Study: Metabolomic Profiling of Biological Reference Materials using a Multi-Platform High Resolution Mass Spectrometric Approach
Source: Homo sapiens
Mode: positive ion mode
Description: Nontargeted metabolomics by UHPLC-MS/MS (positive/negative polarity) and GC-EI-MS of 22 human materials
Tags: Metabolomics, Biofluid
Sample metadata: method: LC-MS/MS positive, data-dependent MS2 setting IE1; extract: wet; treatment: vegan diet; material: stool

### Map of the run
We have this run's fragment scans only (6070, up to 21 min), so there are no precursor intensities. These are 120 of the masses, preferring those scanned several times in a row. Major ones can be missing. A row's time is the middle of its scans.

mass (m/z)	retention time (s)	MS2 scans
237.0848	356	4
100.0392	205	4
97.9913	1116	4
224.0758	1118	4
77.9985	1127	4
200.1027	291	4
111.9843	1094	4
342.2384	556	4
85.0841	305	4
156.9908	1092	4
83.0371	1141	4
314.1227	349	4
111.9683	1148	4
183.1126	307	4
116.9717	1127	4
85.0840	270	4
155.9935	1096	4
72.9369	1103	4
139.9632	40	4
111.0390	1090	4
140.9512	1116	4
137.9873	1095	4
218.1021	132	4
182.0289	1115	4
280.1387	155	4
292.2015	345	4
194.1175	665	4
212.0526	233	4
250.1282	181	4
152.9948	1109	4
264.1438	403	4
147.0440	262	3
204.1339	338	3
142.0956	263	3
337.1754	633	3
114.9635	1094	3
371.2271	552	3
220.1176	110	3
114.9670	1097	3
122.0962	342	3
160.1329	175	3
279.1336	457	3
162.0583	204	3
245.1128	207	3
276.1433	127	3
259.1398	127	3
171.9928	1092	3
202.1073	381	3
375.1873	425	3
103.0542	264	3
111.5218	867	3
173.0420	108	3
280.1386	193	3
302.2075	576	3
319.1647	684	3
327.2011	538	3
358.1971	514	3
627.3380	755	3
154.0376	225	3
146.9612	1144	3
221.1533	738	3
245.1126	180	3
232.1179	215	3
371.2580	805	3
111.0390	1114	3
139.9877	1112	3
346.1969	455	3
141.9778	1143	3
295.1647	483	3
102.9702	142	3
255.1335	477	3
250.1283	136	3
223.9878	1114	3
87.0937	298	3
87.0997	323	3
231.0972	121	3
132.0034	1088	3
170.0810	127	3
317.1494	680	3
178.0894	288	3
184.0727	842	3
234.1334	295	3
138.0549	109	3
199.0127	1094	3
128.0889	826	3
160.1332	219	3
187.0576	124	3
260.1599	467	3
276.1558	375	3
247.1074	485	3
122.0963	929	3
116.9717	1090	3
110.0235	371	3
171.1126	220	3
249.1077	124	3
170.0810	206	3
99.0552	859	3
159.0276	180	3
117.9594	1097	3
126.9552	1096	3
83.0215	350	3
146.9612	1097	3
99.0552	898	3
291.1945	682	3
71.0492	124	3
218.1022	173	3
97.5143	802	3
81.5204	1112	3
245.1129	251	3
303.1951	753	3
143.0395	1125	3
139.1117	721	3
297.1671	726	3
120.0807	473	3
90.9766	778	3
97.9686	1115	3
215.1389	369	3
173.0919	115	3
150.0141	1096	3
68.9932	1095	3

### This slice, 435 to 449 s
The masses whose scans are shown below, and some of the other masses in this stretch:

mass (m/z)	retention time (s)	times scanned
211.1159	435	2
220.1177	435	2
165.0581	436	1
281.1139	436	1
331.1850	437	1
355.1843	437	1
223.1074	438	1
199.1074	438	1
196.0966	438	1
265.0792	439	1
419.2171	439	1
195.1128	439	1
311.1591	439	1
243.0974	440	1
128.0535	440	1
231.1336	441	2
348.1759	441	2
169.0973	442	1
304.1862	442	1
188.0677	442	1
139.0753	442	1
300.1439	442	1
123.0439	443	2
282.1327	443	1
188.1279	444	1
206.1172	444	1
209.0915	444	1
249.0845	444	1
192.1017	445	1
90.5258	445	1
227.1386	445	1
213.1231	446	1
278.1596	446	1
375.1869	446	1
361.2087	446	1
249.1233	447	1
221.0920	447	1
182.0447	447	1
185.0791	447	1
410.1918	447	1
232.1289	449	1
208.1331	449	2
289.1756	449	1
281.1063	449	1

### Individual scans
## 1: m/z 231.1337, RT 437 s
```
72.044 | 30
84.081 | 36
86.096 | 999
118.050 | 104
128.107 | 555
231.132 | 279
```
Assigned product ions: 128.107 C7H14NO+, 86.096 C5H12N+. Likely formula C10H18N2O4 ([M+H]+, ion C10H19N2O4+). Estimated probability 0.97.

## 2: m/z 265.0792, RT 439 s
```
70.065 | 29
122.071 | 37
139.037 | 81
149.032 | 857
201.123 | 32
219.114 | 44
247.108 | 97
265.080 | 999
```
Assigned ions: 149.032 C5H6N2NaO2+, 139.037 C5H8NaO3+. [M+Na]+ of C10H14N2O5, probably Thymidine, Cc1cn(C2CC(O)C(CO)O2)c(=O)[nH]c1=O. Estimated probability 0.74.
Candidates for C10H14N2O5 [M+Na]+, with the chance of each: 0.74 Thymidine, Cc1cn(C2CC(O)C(CO)O2)c(=O)[nH]c1=O | 0.26 not listed

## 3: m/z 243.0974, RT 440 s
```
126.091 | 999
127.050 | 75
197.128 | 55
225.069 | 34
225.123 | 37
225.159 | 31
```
Elutes with scan 2, and the two masses fit one molecule, C10H14N2O5, as [M+Na]+ there and [M+H]+ here. So this ion is probably C10H15N2O5+.

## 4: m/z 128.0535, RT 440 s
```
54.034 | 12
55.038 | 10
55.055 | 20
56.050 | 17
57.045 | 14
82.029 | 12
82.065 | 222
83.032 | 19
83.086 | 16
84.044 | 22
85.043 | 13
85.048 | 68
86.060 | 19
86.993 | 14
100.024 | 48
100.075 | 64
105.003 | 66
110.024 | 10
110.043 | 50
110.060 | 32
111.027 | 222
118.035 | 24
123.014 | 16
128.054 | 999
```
Neutral losses: NH3 to 111.027, H2O to 110.043, HNCO to 85.048. The ion is C5H7N2O2+. What was isolated is the M+1 isotope of that ion.

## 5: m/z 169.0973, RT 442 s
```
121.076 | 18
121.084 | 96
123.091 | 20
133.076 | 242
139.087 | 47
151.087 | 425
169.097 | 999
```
Assigned ions: 151.087 C8H11N2O+, 139.087 C7H11N2O+, 133.076 C8H9N2+, 121.076 C7H9N2+. Likely formula C8H12N2O2 ([M+H]+, ion C8H13N2O2+). Estimated probability 0.95.
Candidates for C8H12N2O2 [M+H]+, with the chance of each: 0.34 2-[5-(2-hydroxyethyl)pyrazin-2-yl]ethanol, OCCc1cnc(CCO)cn1 | 0.25 2-[3-(2-hydroxyethyl)pyrazin-2-yl]ethanol, OCCc1nccnc1CCO | 0.41 not listed

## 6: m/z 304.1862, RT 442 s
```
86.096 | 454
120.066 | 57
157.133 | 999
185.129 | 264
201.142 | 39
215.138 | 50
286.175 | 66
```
Fragment formulas: 286.175 C13H24N3O4+, 215.138 C10H19N2O3+, 185.129 C9H17N2O2+, 157.133 C8H17N2O+, 120.066 C4H10NO3+, 86.096 C5H12N+. Likely formula C13H25N3O5 ([M+H]+, ion C13H26N3O5+). Estimated probability 0.98.

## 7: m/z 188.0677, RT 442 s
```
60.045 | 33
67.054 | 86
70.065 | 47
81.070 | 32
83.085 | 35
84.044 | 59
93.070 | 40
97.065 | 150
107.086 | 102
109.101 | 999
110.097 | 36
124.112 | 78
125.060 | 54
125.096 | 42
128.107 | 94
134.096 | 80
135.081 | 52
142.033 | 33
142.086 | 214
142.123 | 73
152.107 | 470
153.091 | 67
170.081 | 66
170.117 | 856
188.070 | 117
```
Tentative composition C9H11NNaO2+. This ion alone may not settle the call. Much of the strong signal is not assigned to this ion.

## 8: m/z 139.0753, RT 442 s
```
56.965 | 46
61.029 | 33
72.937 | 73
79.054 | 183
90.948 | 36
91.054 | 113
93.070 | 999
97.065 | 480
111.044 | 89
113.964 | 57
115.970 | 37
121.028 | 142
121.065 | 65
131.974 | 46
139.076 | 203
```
Neutral losses: C2H2O to 97.065, CH2O2 to 93.070, C2H4O2 to 79.054. Likely formula C8H10O2 ([M+H]+, ion C8H11O2+). Estimated probability 0.73.

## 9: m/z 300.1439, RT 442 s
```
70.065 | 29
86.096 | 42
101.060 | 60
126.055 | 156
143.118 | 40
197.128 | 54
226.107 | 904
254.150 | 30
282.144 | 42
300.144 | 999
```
Tentative composition C14H22NO6+. This ion alone may not settle the call. Estimated probability 0.81.

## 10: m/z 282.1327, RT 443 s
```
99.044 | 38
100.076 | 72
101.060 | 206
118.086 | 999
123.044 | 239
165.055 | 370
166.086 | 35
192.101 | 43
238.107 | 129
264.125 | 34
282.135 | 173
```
Assigned product ions: 165.055 C9H9O3+, 118.086 C5H12NO2+. Tentative composition C14H20NO5+. Estimated probability 0.68.
Candidates for C14H19NO5 [M+H]+, with the chance of each: 0.11 CC(C)C(NC(=O)CCc1ccc(O)c(O)c1)C(=O)O (in silico) | 0.89 not listed

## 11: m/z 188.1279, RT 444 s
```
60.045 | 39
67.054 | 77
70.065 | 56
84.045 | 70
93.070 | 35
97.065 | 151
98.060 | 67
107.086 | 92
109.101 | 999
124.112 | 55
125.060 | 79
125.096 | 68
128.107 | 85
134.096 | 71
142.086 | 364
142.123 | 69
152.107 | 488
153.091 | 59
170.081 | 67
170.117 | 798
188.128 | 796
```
Fragments: 170.117 C9H16NO2+, 152.107 C9H14NO+, 109.101 C8H13+. The ion is C9H18NO3+. Estimated probability 0.99.

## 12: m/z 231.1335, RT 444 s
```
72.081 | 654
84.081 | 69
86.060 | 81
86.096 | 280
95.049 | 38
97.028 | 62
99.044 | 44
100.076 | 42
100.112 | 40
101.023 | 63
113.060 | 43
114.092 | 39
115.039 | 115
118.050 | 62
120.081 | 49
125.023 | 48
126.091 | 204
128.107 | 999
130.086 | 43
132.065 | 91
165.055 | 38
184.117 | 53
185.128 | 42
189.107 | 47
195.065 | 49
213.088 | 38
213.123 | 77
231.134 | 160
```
Assigned product ions: 128.107 C7H14NO+, 126.091 C7H12NO+, 86.096 C5H12N+, 72.081 C4H10N+. Likely formula C10H18N2O4 ([M+H]+, ion C10H19N2O4+). Estimated probability 0.93.

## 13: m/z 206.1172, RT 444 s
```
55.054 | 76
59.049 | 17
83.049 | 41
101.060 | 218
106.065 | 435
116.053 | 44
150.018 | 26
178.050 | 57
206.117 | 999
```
Fragments: 106.065 C7H8N+, 101.060 C5H9O2+. The ion is C12H16NO2+. Estimated probability 0.99.

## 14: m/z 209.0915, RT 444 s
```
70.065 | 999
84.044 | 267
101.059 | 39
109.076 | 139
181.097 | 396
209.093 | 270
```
Assigned product ions: 181.097 C9H13N2O2+, 70.065 C4H8N+. The ion is C10H13N2O3+. Estimated probability 1.00.

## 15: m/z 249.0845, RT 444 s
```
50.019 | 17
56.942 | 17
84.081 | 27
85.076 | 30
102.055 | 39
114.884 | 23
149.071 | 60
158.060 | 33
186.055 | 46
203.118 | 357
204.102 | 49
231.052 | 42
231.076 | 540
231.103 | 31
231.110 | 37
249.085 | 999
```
The ion is C10H14N2NaO4+. This ion alone may not settle the call.

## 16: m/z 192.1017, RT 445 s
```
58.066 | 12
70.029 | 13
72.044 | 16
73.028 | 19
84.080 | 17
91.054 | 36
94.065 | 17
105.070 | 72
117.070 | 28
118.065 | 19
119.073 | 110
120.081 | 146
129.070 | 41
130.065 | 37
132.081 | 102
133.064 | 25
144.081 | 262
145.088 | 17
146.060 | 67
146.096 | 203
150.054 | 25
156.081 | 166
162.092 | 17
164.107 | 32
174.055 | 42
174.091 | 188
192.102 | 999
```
Assigned product ions: 174.091 C11H12NO+, 156.081 C11H10N+, 146.096 C10H12N+, 144.081 C10H10N+. The ion is C11H14NO2+. Estimated probability 1.00.

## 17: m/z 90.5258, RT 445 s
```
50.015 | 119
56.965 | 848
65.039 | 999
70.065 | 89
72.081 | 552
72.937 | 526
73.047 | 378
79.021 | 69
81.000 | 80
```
No confident formula. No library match.

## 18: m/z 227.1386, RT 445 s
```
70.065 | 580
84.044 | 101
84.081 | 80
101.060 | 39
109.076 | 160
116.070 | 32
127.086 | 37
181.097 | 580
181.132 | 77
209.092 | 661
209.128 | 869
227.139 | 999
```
Neutral losses: H2O to 209.128, C2H6O to 181.097. Fragment formulas: 209.128 C11H17N2O2+, 181.097 C9H13N2O2+, 109.076 C6H9N2+, 70.065 C4H8N+. Likely formula C11H18N2O3 ([M+H]+, ion C11H19N2O3+). Estimated probability 0.89. Likely class: Carboxylic acids and derivatives.

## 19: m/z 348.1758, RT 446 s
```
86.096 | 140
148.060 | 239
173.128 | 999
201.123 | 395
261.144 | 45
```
Assigned ions: 201.123 C9H17N2O3+, 173.128 C8H17N2O2+, 148.060 C5H10NO4+, 86.096 C5H12N+. Likely formula C14H25N3O7 ([M+H]+, ion C14H26N3O7+). Estimated probability 0.97.
Candidates for C14H25N3O7 [M+H]+, with the chance of each: 0.17 Leu-Ser-Glu, CC(C)CC(N)C(=O)NC(CO)C(=O)NC(CCC(=O)O)C(=O)O | 0.83 not listed

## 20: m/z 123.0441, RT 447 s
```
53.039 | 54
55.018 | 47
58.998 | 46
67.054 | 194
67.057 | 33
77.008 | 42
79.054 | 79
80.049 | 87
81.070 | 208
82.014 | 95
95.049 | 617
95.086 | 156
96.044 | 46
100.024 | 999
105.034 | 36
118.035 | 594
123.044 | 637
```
Neutral losses: CO to 95.049. Likely formula C7H6O2 ([M+H]+, ion C7H7O2+).

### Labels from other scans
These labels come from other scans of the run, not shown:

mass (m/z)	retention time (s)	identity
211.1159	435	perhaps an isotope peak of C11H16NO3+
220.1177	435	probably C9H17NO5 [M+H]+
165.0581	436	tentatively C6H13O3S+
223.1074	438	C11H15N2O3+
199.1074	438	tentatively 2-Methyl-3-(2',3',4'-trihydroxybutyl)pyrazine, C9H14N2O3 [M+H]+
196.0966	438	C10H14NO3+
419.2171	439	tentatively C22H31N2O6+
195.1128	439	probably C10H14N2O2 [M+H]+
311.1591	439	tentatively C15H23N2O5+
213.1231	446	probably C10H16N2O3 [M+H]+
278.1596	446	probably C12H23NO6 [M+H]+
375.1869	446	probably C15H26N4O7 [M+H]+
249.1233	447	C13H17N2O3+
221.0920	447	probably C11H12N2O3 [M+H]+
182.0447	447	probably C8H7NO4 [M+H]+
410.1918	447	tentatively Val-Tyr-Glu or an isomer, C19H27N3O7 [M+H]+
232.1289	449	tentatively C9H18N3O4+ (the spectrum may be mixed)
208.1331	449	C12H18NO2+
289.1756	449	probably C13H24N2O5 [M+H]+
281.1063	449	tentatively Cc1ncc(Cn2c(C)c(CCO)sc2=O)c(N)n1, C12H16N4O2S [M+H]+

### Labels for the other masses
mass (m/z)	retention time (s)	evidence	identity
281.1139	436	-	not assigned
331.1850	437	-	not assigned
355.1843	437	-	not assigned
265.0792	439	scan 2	likely Thymidine, C10H14N2O5 [M+Na]+
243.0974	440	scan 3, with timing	probably [M+H]+ of the molecule that gives 265.0792 (likely Thymidine)
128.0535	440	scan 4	perhaps an isotope peak of C5H7N2O2+
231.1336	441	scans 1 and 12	probably C10H18N2O4 [M+H]+
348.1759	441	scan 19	probably C14H25N3O7 [M+H]+
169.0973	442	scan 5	probably C8H12N2O2 [M+H]+
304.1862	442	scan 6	probably C13H25N3O5 [M+H]+
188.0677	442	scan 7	tentatively C9H11NNaO2+ (the spectrum may be mixed)
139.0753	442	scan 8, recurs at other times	probably C8H10O2 [M+H]+ (perhaps background, or a peak's tail)
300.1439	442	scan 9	tentatively C14H22NO6+
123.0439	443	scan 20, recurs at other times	probably C7H6O2 [M+H]+ (perhaps background, or a peak's tail)
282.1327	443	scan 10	tentatively C14H20NO5+
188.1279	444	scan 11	C9H18NO3+
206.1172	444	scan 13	C12H16NO2+
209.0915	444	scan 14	C10H13N2O3+
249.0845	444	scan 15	probably C10H14N2NaO4+
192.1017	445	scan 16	C11H14NO2+
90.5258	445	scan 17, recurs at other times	not assigned (perhaps background, or a peak's tail)
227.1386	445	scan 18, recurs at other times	probably C11H18N2O3 [M+H]+ (perhaps background, or a peak's tail)
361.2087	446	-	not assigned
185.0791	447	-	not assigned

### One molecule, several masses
- At 439 s, 2 masses probably come from one molecule, likely Thymidine (C10H14N2O5): 265.0792 [M+Na]+ and 243.0974 [M+H]+.